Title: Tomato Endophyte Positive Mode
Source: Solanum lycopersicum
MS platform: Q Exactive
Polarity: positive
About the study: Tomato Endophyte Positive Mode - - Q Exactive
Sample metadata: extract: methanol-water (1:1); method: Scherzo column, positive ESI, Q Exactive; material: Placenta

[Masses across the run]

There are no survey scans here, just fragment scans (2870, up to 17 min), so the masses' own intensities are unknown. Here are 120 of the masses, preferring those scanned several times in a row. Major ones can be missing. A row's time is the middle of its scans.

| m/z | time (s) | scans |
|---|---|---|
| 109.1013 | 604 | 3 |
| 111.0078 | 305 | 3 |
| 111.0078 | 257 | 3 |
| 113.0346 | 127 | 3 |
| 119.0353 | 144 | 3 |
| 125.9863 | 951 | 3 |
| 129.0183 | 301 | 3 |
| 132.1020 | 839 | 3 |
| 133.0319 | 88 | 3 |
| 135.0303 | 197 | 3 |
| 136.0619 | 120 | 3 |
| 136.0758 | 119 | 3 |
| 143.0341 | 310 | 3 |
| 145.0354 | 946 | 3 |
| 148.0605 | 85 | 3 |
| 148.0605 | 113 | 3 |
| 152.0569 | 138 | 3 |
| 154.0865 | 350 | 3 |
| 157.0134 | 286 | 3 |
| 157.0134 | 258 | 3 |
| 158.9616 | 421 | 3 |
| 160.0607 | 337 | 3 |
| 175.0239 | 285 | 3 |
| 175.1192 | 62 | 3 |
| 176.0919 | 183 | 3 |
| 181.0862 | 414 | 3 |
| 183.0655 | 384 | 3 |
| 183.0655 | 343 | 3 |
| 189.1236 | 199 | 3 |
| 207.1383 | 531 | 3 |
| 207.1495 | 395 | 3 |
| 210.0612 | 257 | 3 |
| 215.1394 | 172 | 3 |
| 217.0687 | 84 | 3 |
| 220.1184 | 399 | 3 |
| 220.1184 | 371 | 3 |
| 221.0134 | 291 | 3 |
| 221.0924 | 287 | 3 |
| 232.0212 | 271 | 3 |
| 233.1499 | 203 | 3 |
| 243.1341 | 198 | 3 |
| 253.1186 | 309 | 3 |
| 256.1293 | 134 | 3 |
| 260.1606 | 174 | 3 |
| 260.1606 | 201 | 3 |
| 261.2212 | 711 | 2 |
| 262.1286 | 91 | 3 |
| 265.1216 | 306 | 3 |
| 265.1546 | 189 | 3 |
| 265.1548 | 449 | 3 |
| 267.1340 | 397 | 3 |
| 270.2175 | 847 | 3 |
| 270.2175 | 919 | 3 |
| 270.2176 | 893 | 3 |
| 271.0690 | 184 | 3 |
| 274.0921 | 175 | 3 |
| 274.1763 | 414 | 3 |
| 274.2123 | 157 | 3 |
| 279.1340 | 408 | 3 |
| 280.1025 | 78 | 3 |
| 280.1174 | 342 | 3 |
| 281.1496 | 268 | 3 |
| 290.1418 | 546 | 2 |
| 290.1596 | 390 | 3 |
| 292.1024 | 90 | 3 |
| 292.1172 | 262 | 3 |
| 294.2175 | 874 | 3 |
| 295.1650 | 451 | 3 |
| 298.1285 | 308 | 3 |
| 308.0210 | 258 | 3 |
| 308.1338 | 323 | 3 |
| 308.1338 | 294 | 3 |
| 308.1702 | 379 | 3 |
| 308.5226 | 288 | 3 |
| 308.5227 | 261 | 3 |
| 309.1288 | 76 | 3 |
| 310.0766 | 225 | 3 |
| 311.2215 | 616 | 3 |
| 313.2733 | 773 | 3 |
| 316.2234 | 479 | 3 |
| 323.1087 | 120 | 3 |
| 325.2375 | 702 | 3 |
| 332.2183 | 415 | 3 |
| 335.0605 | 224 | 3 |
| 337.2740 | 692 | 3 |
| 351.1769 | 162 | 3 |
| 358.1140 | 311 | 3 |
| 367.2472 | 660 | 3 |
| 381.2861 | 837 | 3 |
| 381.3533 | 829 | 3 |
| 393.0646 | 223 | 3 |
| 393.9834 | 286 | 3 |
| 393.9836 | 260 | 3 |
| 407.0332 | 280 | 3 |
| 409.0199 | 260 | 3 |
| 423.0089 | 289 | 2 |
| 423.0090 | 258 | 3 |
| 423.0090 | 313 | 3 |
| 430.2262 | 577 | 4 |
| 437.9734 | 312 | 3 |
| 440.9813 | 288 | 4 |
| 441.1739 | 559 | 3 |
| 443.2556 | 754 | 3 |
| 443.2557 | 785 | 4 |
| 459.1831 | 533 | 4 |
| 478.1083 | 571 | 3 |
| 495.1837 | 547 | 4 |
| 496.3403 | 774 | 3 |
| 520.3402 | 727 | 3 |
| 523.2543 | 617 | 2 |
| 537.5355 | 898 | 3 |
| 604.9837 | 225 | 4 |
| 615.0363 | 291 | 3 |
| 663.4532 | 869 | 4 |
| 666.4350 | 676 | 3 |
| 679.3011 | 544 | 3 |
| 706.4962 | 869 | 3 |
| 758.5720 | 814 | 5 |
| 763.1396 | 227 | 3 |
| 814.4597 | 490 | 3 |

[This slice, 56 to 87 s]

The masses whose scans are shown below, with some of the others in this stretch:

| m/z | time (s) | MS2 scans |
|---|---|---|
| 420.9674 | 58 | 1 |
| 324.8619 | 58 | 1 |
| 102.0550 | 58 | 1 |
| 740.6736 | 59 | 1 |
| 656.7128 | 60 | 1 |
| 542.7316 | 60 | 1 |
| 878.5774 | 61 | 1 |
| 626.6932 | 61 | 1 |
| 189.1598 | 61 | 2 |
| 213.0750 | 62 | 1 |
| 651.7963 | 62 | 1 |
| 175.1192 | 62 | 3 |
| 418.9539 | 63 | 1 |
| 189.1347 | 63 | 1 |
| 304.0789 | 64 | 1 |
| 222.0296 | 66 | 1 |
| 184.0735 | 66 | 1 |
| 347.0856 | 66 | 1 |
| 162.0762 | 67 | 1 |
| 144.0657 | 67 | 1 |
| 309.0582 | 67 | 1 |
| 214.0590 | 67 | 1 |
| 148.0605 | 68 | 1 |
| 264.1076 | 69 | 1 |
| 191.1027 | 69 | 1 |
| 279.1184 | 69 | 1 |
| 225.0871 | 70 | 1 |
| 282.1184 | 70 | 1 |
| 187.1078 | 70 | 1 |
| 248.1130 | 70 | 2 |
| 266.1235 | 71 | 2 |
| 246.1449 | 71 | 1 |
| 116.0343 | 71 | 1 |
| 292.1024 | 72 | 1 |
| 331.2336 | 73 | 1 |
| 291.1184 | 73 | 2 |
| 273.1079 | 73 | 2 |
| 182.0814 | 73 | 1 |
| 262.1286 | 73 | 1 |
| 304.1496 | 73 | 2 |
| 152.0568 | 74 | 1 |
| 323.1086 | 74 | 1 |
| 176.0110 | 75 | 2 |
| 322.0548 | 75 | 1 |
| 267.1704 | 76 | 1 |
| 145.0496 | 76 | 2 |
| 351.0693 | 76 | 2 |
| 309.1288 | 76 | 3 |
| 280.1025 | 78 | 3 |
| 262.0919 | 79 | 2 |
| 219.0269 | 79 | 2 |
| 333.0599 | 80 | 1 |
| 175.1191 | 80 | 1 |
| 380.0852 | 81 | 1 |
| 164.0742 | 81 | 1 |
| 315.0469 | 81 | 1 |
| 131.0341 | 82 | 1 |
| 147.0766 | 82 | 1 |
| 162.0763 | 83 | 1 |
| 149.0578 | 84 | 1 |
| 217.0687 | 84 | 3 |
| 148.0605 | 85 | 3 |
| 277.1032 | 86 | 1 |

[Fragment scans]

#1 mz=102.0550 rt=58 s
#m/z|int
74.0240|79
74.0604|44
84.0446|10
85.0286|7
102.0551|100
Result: [M+H]+ of C4H7NO2, probably Homoserine lactone, NC1CCOC1=O. Likely class: Carboxylic acids and derivatives.
Chance of each structure for C4H7NO2 [M+H]+: Homoserine lactone, NC1CCOC1=O, p=76%; none of these, p=24%
Assigned peaks: 74.0240 C2H4NO2+ (C2H4 lost); 74.0604 C3H8NO+ (CO lost); 84.0446 C4H6NO+ (H2O lost); 85.0286 C4H5O2+ (NH3 lost); 102.0551 C4H8NO2+ precursor

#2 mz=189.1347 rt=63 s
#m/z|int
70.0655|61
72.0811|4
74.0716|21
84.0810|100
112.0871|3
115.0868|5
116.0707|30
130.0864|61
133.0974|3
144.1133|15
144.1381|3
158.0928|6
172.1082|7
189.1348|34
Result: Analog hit: Arginine | N=C(N)NCCCC(N)C(=O)O | [M+H]+ | delta +14.0157 | +CH2. Formula C7H16N4O2, [M+H]+. The formula is firmer than the structure.
Assigned peaks: 70.0655 C4H8N+ (C3H9N3O2 lost); 72.0811 C4H10N+ (C3H7N3O2 lost); 84.0810 C5H10N+ (C2H7N3O2 lost); 112.0871 C5H10N3+ (C2H7NO2 lost); 115.0868 C5H11N2O+ (C2H6N2O lost); 116.0707 C5H10NO2+ (C2H7N3 lost); 130.0864 C6H12NO2+ (CH5N3 lost); 144.1133 C6H14N3O+ (CH3NO lost); 158.0928 C6H12N3O2+ (CH5N lost); 172.1082 C7H14N3O2+ (NH3 lost); 189.1348 C7H17N4O2+ precursor

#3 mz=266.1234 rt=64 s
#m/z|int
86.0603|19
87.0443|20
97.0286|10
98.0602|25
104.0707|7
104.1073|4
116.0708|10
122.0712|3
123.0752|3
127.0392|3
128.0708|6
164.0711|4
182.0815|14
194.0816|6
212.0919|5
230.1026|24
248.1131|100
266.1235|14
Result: The ion is C10H20NO7+. Likely class: Carboxylic acids and derivatives.
Assigned peaks: 86.0603 C4H8NO+ (C6H12O6 lost); 87.0443 C4H7O2+ (C6H13NO5 lost); 97.0286 C5H5O2+; 98.0602 C5H8NO+ (C5H12O6 lost); 104.0707 C4H10NO2+ (C6H10O5 lost); 116.0708 C5H10NO2+ (C5H10O5 lost); 128.0708 C6H10NO2+ (C4H10O5 lost); 164.0711 C9H10NO2+; 182.0815 C9H12NO3+; 194.0816 C10H12NO3+; 212.0919 C10H14NO4+ (3 H2O lost); 230.1026 C10H16NO5+ (2 H2O lost); 248.1131 C10H18NO6+ (H2O lost); 266.1235 C10H20NO7+ precursor

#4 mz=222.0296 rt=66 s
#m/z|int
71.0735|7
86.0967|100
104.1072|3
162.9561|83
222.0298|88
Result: [M+K]+ of C5H14NO4P: Phosphocholine, C[N+](C)(C)CCOP(=O)([O-])O.
Chance of each structure for C5H14NO4P [M+K]+: Phosphocholine, C[N+](C)(C)CCOP(=O)([O-])O, p=92%; none of these, p=8%
Assigned peaks: 86.0967 C5H12N+ (H2KO4P lost); 162.9561 C2H5KO4P+ (C3H9N lost); 222.0298 C5H14KNO4P+ precursor

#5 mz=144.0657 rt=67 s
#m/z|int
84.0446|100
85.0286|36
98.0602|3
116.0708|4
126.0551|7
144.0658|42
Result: The ion is C6H10NO3+.
Assigned peaks: 84.0446 C4H6NO+ (C2H4O2 lost); 85.0286 C4H5O2+ (C2H5NO lost); 116.0708 C5H10NO2+ (CO lost); 126.0551 C6H8NO2+ (H2O lost); 144.0658 C6H10NO3+ precursor

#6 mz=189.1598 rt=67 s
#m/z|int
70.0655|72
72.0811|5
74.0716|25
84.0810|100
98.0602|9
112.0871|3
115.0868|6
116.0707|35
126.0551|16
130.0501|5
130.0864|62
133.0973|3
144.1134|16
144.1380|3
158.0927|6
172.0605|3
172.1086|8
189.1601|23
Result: The ion is C9H21N2O2+. Likely class: Carboxylic acids and derivatives.
Assigned peaks: 70.0655 C4H8N+ (C5H13NO2 lost); 72.0811 C4H10N+ (C5H11NO2 lost); 84.0810 C5H10N+ (C4H11NO2 lost); 98.0602 C5H8NO+; 115.0868 C5H11N2O+ (C4H10O lost); 116.0707 C5H10NO2+ (C4H11N lost); 130.0864 C6H12NO2+ (C3H9N lost); 189.1601 C9H21N2O2+ precursor

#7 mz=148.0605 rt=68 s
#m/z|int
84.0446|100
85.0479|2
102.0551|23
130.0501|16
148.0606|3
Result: Neutral formula C5H9NO4 ([M+H]+); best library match glutamic acid, SMILES NC(CCC(=O)O)C(=O)O. Class: Organic acids and derivatives / Carboxylic acids and derivatives.
Assigned peaks: 84.0446 C4H6NO+ (CH2O2 + H2O lost); 102.0551 C4H8NO2+ (CH2O2 lost); 130.0501 C5H8NO3+ (H2O lost); 148.0606 C5H10NO4+ precursor

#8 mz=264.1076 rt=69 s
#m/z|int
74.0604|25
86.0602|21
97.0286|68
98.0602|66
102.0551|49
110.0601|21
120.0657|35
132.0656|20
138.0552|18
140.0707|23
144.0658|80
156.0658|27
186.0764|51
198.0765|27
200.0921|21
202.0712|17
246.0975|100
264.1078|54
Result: The ion is C10H18NO7+.
Assigned peaks: 74.0604 C3H8NO+ (C7H10O6 lost); 86.0602 C4H8NO+ (C6H10O6 lost); 97.0286 C5H5O2+ (C5H13NO5 lost); 98.0602 C5H8NO+ (C5H10O6 lost); 102.0551 C4H8NO2+ (C6H10O5 lost); 110.0601 C6H8NO+ (C4H10O6 lost); 120.0657 C4H10NO3+ (C6H8O4 lost); 132.0656 C5H10NO3+ (C5H8O4 lost); 138.0552 C7H8NO2+; 140.0707 C7H10NO2+ (C3H8O5 lost); 144.0658 C6H10NO3+ (C4H8O4 lost); 156.0658 C7H10NO3+ (C3H8O4 lost); 186.0764 C8H12NO4+ (C2H6O3 lost); 198.0765 C9H12NO4+; 200.0921 C9H14NO4+ (CH2O2 + H2O lost); 202.0712 C8H12NO5+ (C2H6O2 lost); 246.0975 C10H16NO6+ (H2O lost); 264.1078 C10H18NO7+ precursor

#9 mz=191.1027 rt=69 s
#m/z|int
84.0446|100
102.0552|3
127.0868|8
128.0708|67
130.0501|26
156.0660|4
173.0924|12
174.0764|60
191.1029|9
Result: Ion C7H15N2O4+, likely [M+H]+ of C7H14N2O4; structure open. Likely class: Carboxylic acids and derivatives.
Chance of each structure for C7H14N2O4 [M+H]+: n5-(2-hydroxyethyl)-l-glutamine, NC(CCC(=O)NCCO)C(=O)O, p=41%; none of these, p=59%
Assigned peaks: 84.0446 C4H6NO+ (C3H9NO3 lost); 127.0868 C6H11N2O+ (CH2O2 + H2O lost); 128.0708 C6H10NO2+ (CH5NO2 lost); 130.0501 C5H8NO3+ (C2H7NO lost); 156.0660 C7H10NO3+ (H2O + NH3 lost); 173.0924 C7H13N2O3+ (H2O lost); 174.0764 C7H12NO4+ (NH3 lost); 191.1029 C7H15N2O4+ precursor

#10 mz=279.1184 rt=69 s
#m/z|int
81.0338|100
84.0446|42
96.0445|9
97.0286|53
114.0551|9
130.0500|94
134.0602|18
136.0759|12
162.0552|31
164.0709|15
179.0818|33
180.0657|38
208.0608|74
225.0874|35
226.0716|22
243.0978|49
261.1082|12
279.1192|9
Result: Ion C10H19N2O7+, likely [M+H]+ of C10H18N2O7; structure open. Likely class: Carboxylic acids and derivatives.
Assigned peaks: 81.0338 C5H5O+ (C5H14N2O6 lost); 84.0446 C4H6NO+ (C6H13NO6 lost); 96.0445 C5H6NO+ (C5H13NO6 lost); 97.0286 C5H5O2+ (C5H14N2O5 lost); 114.0551 C5H8NO2+ (C5H11NO5 lost); 130.0500 C5H8NO3+ (C5H11NO4 lost); 134.0602 C8H8NO+; 136.0759 C8H10NO+; 162.0552 C9H8NO2+; 164.0709 C9H10NO2+; 179.0818 C9H11N2O2+; 180.0657 C9H10NO3+; 208.0608 C10H10NO4+; 225.0874 C10H13N2O4+ (3 H2O lost); 226.0716 C10H12NO5+ (2 H2O + NH3 lost); 243.0978 C10H15N2O5+ (2 H2O lost); 261.1082 C10H17N2O6+ (H2O lost); 279.1192 C10H19N2O7+ precursor

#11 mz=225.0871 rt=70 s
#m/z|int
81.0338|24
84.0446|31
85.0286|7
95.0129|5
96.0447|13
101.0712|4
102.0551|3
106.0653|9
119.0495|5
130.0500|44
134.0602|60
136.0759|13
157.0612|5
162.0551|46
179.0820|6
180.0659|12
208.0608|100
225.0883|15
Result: The ion is C10H13N2O4+. Likely class: Carboxylic acids and derivatives.
Assigned peaks: 81.0338 C5H5O+ (C5H8N2O3 lost); 84.0446 C4H6NO+ (C6H7NO3 lost); 85.0286 C4H5O2+ (C6H8N2O2 lost); 95.0129 C5H3O2+ (C5H10N2O2 lost); 96.0447 C5H6NO+ (C5H7NO3 lost); 106.0653 C7H8N+ (C3H5NO4 lost); 119.0495 C8H7O+ (C2H6N2O3 lost); 130.0500 C5H8NO3+ (C5H5NO lost); 134.0602 C8H8NO+ (C2H5NO3 lost); 136.0759 C8H10NO+ (C2H3NO3 lost); 157.0612 C6H9N2O3+ (C4H4O lost); 162.0551 C9H8NO2+ (CH5NO2 lost); 179.0820 C9H11N2O2+ (CH2O2 lost); 180.0659 C9H10NO3+ (CH3NO lost); 208.0608 C10H10NO4+ (NH3 lost); 225.0883 C10H13N2O4+ precursor

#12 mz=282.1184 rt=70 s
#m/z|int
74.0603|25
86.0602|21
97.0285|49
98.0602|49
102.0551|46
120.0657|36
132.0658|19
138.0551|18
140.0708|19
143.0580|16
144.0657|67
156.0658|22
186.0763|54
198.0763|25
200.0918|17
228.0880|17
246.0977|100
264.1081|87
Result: Ion C10H20NO8+, likely [M+H]+ of C10H19NO8; structure open.
Chance of each structure for C10H19NO8 [M+H]+: CC(O)C(NCC1(O)OCC(O)C(O)C1O)C(=O)O, p=9%; CC(O)C(NCC(=O)C(O)C(O)C(O)CO)C(=O)O, p=6%; CC(O)C(NC(C=O)C(O)C(O)C(O)CO)C(=O)O (in silico), p=6%; N-(1-Deoxy-1-fructosyl)threonine, CC(O)C(NCC1(O)OC(CO)C(O)C1O)C(=O)O, p=4%; none of these, p=75%
Assigned peaks: 74.0603 C3H8NO+; 86.0602 C4H8NO+ (C6H12O7 lost); 97.0285 C5H5O2+; 98.0602 C5H8NO+ (C5H12O7 lost); 102.0551 C4H8NO2+ (C6H12O6 lost); 120.0657 C4H10NO3+ (C6H10O5 lost); 132.0658 C5H10NO3+ (C5H10O5 lost); 138.0551 C7H8NO2+; 140.0708 C7H10NO2+; 144.0657 C6H10NO3+ (C4H10O5 lost); 156.0658 C7H10NO3+; 186.0763 C8H12NO4+; 198.0763 C9H12NO4+; 200.0918 C9H14NO4+; 228.0880 C10H14NO5+ (3 H2O lost); 246.0977 C10H16NO6+ (2 H2O lost); 264.1081 C10H18NO7+ (H2O lost)

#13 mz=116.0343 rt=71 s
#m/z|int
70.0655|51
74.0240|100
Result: The ion is C4H6NO3+.
Chance of each structure for C4H5NO3 [M+H]+: 3-aminooxolane-2,5-dione, NC1CC(=O)OC1=O, p=22%; 4-oxoazetidine-2-carboxylic acid, O=C1CC(C(=O)O)N1, p=5%; none of these, p=73%
Assigned peaks: 74.0240 C2H4NO2+ (C2H2O lost)

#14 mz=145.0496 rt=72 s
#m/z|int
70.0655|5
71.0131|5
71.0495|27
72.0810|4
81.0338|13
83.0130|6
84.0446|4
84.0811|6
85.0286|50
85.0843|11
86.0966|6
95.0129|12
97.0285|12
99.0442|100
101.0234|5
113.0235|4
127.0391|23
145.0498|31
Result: The ion is C6H9O4+.
Assigned peaks: 71.0131 C3H3O2+ (C3H6O2 lost); 71.0495 C4H7O+ (C2H2O3 lost); 81.0338 C5H5O+ (CH2O2 + H2O lost); 83.0130 C4H3O2+ (C2H6O2 lost); 85.0286 C4H5O2+ (C2H4O2 lost); 95.0129 C5H3O2+; 97.0285 C5H5O2+ (CH4O2 lost); 99.0442 C5H7O2+ (CH2O2 lost); 101.0234 C4H5O3+ (C2H4O lost); 127.0391 C6H7O3+ (H2O lost); 145.0498 C6H9O4+ precursor

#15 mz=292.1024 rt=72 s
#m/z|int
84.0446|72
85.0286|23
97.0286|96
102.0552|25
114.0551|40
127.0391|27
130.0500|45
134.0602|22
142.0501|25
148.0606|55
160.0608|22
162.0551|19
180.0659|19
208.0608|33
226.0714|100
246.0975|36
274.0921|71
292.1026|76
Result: The ion is C11H18NO8+. Likely class: Carboxylic acids and derivatives.
Assigned peaks: 84.0446 C4H6NO+; 85.0286 C4H5O2+; 97.0286 C5H5O2+ (C6H13NO6 lost); 102.0552 C4H8NO2+ (C7H10O6 lost); 114.0551 C5H8NO2+ (C6H10O6 lost); 127.0391 C6H7O3+ (C5H11NO5 lost); 130.0500 C5H8NO3+ (C6H10O5 lost); 134.0602 C8H8NO+; 142.0501 C6H8NO3+ (C5H10O5 lost); 148.0606 C5H10NO4+ (C6H8O4 lost); 160.0608 C6H10NO4+ (C5H8O4 lost); 162.0551 C9H8NO2+; 180.0659 C9H10NO3+; 208.0608 C10H10NO4+; 226.0714 C10H12NO5+; 246.0975 C10H16NO6+ (CH2O2 lost); 274.0921 C11H16NO7+ (H2O lost); 292.1026 C11H18NO8+ precursor

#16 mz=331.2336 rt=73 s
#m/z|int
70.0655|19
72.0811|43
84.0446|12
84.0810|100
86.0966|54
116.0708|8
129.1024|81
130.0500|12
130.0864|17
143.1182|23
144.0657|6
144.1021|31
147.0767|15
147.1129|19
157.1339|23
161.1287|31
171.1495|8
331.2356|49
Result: Ion C15H31N4O4+, likely [M+H]+ of C15H30N4O4; structure open.
Assigned peaks: 70.0655 C4H8N+; 72.0811 C4H10N+; 84.0446 C4H6NO+; 84.0810 C5H10N+; 86.0966 C5H12N+; 116.0708 C5H10NO2+; 129.1024 C6H13N2O+; 130.0500 C5H8NO3+; 130.0864 C6H12NO2+; 143.1182 C7H15N2O+ (C8H16N2O3 lost); 144.0657 C6H10NO3+ (C9H21N3O lost); 144.1021 C7H14NO2+ (C8H17N3O2 lost); 147.0767 C5H11N2O3+ (C10H20N2O lost); 147.1129 C6H15N2O2+ (C9H16N2O2 lost); 157.1339 C8H17N2O+ (C7H14N2O3 lost); 161.1287 C7H17N2O2+ (C8H14N2O2 lost); 171.1495 C9H19N2O+ (C6H12N2O3 lost); 331.2356 C15H31N4O4+ precursor

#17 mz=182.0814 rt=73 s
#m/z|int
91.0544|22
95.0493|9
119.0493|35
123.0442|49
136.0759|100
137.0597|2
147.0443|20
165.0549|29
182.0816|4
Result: C9H11NO3, seen as [M+H]+. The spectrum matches Tyrosine, NC(Cc1ccc(O)cc1)C(=O)O (MSI level 2). Compound class: Carboxylic acids and derivatives.
Assigned peaks: 91.0544 C7H7+ (C2H5NO3 lost); 95.0493 C6H7O+ (C3H5NO2 lost); 119.0493 C8H7O+ (CH5NO2 lost); 123.0442 C7H7O2+ (C2H5NO lost); 136.0759 C8H10NO+ (CH2O2 lost); 147.0443 C9H7O2+ (H2O + NH3 lost); 165.0549 C9H9O3+ (NH3 lost); 182.0816 C9H12NO3+ precursor

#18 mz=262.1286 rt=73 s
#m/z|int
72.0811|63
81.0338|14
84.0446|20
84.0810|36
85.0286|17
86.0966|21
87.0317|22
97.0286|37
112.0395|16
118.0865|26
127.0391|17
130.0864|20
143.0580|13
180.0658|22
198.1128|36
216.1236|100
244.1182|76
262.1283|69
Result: The ion is C11H20NO6+. Likely class: Carboxylic acids and derivatives.
Chance of each structure for C11H21NO7 [M+H-H2O]+: N-(1-Deoxy-1-fructosyl)valine, CC(C)C(NCC1(O)OC(CO)C(O)C1O)C(=O)O, p=15%; CC(C)C(NCC(=O)C(O)C(O)C(O)CO)C(=O)O, p=10%; N-(1-deoxy-fructopyranos-1-yl)-valine betaine, CC(C)C(NCC1(O)OCC(O)C(O)C1O)C(=O)O, p=4%; none of these, p=71%
Assigned peaks: 72.0811 C4H10N+ (C7H10O6 lost); 81.0338 C5H5O+ (C6H15NO5 lost); 84.0446 C4H6NO+ (C7H14O5 lost); 84.0810 C5H10N+ (C6H10O6 lost); 85.0286 C4H5O2+ (C7H15NO4 lost); 86.0966 C5H12N+ (C6H8O6 lost); 97.0286 C5H5O2+ (C6H15NO4 lost); 112.0395 C5H6NO2+ (C6H14O4 lost); 118.0865 C5H12NO2+ (C6H8O4 lost); 127.0391 C6H7O3+ (C5H13NO3 lost); 130.0864 C6H12NO2+ (C5H8O4 lost); 180.0658 C9H10NO3+; 198.1128 C10H16NO3+ (CH2O2 + H2O lost); 216.1236 C10H18NO4+ (CH2O2 lost); 244.1182 C11H18NO5+ (H2O lost); 262.1283 C11H20NO6+ precursor

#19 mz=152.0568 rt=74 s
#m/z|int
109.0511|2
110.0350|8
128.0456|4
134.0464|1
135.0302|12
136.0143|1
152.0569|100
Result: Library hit: guanine; C5H5N5O; [M+H]+; Nc1nc(=O)c2[nH]cnc2[nH]1. Belongs to Organoheterocyclic compounds / Imidazopyrimidines.
Assigned peaks: 109.0511 C4H5N4+ (HNCO lost); 110.0350 C4H4N3O+ (CH2N2 lost); 134.0464 C5H4N5+ (H2O lost); 135.0302 C5H3N4O+ (NH3 lost); 152.0569 C5H6N5O+ precursor

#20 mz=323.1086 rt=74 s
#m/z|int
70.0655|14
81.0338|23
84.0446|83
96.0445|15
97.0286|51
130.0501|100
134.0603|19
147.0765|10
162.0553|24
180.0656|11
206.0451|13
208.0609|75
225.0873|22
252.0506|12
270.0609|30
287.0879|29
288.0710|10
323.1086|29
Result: Ion C11H19N2O9+, likely [M+H]+ of C11H18N2O9; structure open. Likely class: Carboxylic acids and derivatives.
Assigned peaks: 70.0655 C4H8N+; 81.0338 C5H5O+; 84.0446 C4H6NO+; 96.0445 C5H6NO+; 97.0286 C5H5O2+; 130.0501 C5H8NO3+ (C6H11NO6 lost); 134.0603 C8H8NO+; 147.0765 C5H11N2O3+ (C6H8O6 lost); 162.0553 C9H8NO2+; 180.0656 C9H10NO3+; 206.0451 C10H8NO4+; 208.0609 C10H10NO4+; 225.0873 C10H13N2O4+; 252.0506 C11H10NO6+; 270.0609 C11H12NO7+ (2 H2O + NH3 lost); 287.0879 C11H15N2O7+ (2 H2O lost); 288.0710 C11H14NO8+ (H2O + NH3 lost); 323.1086 C11H19N2O9+ precursor

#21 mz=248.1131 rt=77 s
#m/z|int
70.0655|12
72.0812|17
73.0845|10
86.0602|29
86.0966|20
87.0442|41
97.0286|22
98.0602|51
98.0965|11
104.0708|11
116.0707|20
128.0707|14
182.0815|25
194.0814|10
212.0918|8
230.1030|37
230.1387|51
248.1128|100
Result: The ion is C10H18NO6+.
Assigned peaks: 70.0655 C4H8N+ (C6H10O6 lost); 72.0812 C4H10N+ (C6H8O6 lost); 86.0602 C4H8NO+ (C6H10O5 lost); 86.0966 C5H12N+ (C5H6O6 lost); 87.0442 C4H7O2+ (C6H11NO4 lost); 97.0286 C5H5O2+ (C5H13NO4 lost); 98.0602 C5H8NO+ (C5H10O5 lost); 98.0965 C6H12N+ (C4H6O6 lost); 104.0708 C4H10NO2+ (C6H8O4 lost); 116.0707 C5H10NO2+ (C5H8O4 lost); 128.0707 C6H10NO2+ (C4H8O4 lost); 182.0815 C9H12NO3+; 194.0814 C10H12NO3+ (3 H2O lost); 212.0918 C10H14NO4+ (2 H2O lost); 230.1030 C10H16NO5+ (H2O lost); 248.1128 C10H18NO6+ precursor

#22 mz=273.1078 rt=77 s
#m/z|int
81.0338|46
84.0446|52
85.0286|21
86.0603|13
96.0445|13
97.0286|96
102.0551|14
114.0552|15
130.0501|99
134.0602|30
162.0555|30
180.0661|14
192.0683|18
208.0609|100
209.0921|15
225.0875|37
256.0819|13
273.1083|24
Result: Ion C11H17N2O6+, likely [M+H]+ of C11H16N2O6; structure open. Likely class: Carboxylic acids and derivatives.
Assigned peaks: 81.0338 C5H5O+ (C6H12N2O5 lost); 84.0446 C4H6NO+ (C7H11NO5 lost); 85.0286 C4H5O2+ (C7H12N2O4 lost); 86.0603 C4H8NO+ (C7H9NO5 lost); 96.0445 C5H6NO+ (C6H11NO5 lost); 97.0286 C5H5O2+ (C6H12N2O4 lost); 102.0551 C4H8NO2+ (C7H9NO4 lost); 114.0552 C5H8NO2+ (C6H9NO4 lost); 130.0501 C5H8NO3+ (C6H9NO3 lost); 134.0602 C8H8NO+ (C3H9NO5 lost); 162.0555 C9H8NO2+; 180.0661 C9H10NO3+ (C2H7NO3 lost); 208.0609 C10H10NO4+; 209.0921 C10H13N2O3+ (CH2O2 + H2O lost); 225.0875 C10H13N2O4+ (CH4O2 lost); 256.0819 C11H14NO6+ (NH3 lost); 273.1083 C11H17N2O6+ precursor

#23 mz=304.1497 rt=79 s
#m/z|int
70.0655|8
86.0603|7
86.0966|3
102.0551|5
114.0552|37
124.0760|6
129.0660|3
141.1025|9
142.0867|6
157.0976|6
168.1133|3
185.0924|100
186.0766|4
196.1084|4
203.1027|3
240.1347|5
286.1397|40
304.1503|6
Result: [M+H]+ of C12H21N3O6, probably Nicotianamine, NC(CCNC(CCN1CCC1C(=O)O)C(=O)O)C(=O)O. Likely class: Carboxylic acids and derivatives.
Chance of each structure for C12H21N3O6 [M+H]+: Nicotianamine, NC(CCNC(CCN1CCC1C(=O)O)C(=O)O)C(=O)O, p=75%; none of these, p=25%
Assigned peaks: 70.0655 C4H8N+; 86.0603 C4H8NO+; 102.0551 C4H8NO2+; 114.0552 C5H8NO2+ (piece *CN1CCC1C(=O)O); 124.0760 C7H10NO+ (C5H12N2O5 lost); 141.1025 C7H13N2O+ (C5H9NO5 lost); 142.0867 C7H12NO2+ (C5H10N2O4 lost); 157.0976 C7H13N2O2+ (C5H9NO4 lost); 185.0924 C8H13N2O3+ (C4H9NO3 lost); 186.0766 C8H12NO4+ (piece *C(CCN1CCC1C(=O)O)C(=O)O); 240.1347 C11H18N3O3+ (CH2O2 + H2O lost); 286.1397 C12H20N3O5+ (H2O lost); 304.1503 C12H22N3O6+ precursor

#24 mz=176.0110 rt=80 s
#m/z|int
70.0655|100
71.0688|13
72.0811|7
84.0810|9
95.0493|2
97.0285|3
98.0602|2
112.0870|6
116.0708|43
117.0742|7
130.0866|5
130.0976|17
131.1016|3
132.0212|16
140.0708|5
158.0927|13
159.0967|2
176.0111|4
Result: Best ion formula, uncertain: C7H7KNO2+. This ion alone may not settle the call. Some main peaks are unassigned, so the spectrum may be mixed.

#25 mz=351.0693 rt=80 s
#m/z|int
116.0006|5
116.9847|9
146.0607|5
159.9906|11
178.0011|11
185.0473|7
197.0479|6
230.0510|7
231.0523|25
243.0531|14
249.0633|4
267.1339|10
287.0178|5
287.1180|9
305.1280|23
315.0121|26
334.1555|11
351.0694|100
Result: Likely metal adduct ion.

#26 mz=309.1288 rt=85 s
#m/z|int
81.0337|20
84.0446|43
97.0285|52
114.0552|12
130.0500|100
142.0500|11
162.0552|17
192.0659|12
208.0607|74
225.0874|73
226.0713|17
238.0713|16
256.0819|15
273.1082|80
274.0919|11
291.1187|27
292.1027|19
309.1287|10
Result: Ion C11H21N2O8+, likely [M+H]+ of C11H20N2O8; structure open. Likely class: Carboxylic acids and derivatives.
Chance of each structure for C11H20N2O8 [M+H]+: NC(=O)CCC(NCC(=O)C(O)C(O)C(O)CO)C(=O)O, p=45%; NC(=O)CCC(NC(C=O)C(O)C(O)C(O)CO)C(=O)O (in silico), p=3%; none of these, p=52%
Assigned peaks: 81.0337 C5H5O+; 84.0446 C4H6NO+; 97.0285 C5H5O2+; 114.0552 C5H8NO2+ (C6H13NO6 lost); 130.0500 C5H8NO3+ (C6H13NO5 lost); 142.0500 C6H8NO3+ (C5H13NO5 lost); 162.0552 C9H8NO2+; 192.0659 C10H10NO3+; 208.0607 C10H10NO4+; 225.0874 C10H13N2O4+; 226.0713 C10H12NO5+; 238.0713 C11H12NO5+; 256.0819 C11H14NO6+ (2 H2O + NH3 lost); 273.1082 C11H17N2O6+ (2 H2O lost); 274.0919 C11H16NO7+ (H2O + NH3 lost); 291.1187 C11H19N2O7+ (H2O lost); 292.1027 C11H18NO8+ (NH3 lost); 309.1287 C11H21N2O8+ precursor

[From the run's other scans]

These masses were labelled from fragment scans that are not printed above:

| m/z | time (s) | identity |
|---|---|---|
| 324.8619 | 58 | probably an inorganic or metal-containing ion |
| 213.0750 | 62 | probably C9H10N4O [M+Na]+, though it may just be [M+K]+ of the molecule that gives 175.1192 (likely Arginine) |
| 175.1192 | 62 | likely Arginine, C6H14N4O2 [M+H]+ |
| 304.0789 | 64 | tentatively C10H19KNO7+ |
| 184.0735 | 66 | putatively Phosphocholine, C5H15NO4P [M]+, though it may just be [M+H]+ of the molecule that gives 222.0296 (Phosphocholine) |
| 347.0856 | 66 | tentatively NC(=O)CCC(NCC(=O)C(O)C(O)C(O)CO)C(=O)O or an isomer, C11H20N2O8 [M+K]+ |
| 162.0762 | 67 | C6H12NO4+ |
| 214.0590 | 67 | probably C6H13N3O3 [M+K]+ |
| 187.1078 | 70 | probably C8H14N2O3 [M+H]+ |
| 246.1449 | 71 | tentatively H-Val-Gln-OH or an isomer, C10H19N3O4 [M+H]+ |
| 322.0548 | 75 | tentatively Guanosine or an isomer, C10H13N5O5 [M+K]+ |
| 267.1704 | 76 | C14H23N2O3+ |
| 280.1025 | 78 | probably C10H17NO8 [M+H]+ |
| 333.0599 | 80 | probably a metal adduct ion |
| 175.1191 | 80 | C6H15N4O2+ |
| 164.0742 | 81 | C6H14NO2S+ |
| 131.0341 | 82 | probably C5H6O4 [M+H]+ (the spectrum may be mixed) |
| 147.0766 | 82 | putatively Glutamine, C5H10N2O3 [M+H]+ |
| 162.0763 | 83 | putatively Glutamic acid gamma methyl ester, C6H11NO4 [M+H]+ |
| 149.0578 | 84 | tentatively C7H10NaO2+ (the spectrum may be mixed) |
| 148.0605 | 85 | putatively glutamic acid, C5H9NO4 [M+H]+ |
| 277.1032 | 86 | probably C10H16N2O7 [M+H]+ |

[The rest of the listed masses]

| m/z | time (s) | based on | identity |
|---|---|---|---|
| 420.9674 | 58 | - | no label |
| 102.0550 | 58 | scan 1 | likely Homoserine lactone, C4H7NO2 [M+H]+ |
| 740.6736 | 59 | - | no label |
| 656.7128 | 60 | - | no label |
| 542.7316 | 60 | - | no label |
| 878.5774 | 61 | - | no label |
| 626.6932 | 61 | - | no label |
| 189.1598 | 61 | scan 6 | C9H21N2O2+ |
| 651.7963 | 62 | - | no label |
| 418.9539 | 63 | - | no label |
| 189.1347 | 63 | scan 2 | probably C7H16N4O2 [M+H]+ |
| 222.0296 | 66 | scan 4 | Phosphocholine, C5H14NO4P [M+K]+ |
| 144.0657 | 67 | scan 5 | C6H10NO3+ |
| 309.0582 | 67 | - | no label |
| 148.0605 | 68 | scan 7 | putatively glutamic acid, C5H9NO4 [M+H]+ |
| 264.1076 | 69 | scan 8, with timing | probably [M+H-H2O]+ of the molecule that gives 282.1184 (C10H19NO8) |
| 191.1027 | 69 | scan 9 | probably C7H14N2O4 [M+H]+ |
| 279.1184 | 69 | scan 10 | probably C10H18N2O7 [M+H]+ |
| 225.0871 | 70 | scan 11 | C10H13N2O4+ |
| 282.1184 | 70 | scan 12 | probably C10H19NO8 [M+H]+ |
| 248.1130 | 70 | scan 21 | C10H18NO6+ |
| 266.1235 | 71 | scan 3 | C10H20NO7+ |
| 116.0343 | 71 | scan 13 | C4H6NO3+ |
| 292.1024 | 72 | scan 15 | C11H18NO8+ |
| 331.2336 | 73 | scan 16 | probably C15H30N4O4 [M+H]+ |
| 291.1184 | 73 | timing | probably [M+H-H2O]+ of the molecule that gives 309.1288 (C11H20N2O8) |
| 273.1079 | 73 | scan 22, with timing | probably [M+H-2H2O]+ of the molecule that gives 309.1288 (C11H20N2O8) |
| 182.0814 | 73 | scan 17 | putatively Tyrosine, C9H11NO3 [M+H]+ |
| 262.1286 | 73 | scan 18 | C11H20NO6+ |
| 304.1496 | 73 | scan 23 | likely Nicotianamine, C12H21N3O6 [M+H]+ |
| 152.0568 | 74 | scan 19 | putatively guanine, C5H5N5O [M+H]+ |
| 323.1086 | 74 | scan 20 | probably C11H18N2O9 [M+H]+ |
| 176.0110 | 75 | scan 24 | tentatively C7H7KNO2+ (the spectrum may be mixed) |
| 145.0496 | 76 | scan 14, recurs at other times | C6H9O4+ (perhaps background, or a peak's tail) |
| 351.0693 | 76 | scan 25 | probably a metal adduct ion |
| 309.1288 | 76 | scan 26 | probably C11H20N2O8 [M+H]+ |
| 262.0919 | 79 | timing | probably [M+H-H2O]+ of the molecule that gives 280.1025 (C10H17NO8) |
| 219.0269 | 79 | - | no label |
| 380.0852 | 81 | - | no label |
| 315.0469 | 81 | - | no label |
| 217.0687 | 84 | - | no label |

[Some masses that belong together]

- At 70 s, 2 masses probably come from one molecule, C10H19NO8: 282.1184 [M+H]+ and 264.1076 [M+H-H2O]+.
- At 76 s, 3 masses probably come from one molecule, C11H20N2O8: 309.1288 [M+H]+, 291.1184 [M+H-H2O]+ and 273.1079 [M+H-2H2O]+.
- At 78 s, 2 masses probably come from one molecule, C10H17NO8: 280.1025 [M+H]+ and 262.0919 [M+H-H2O]+.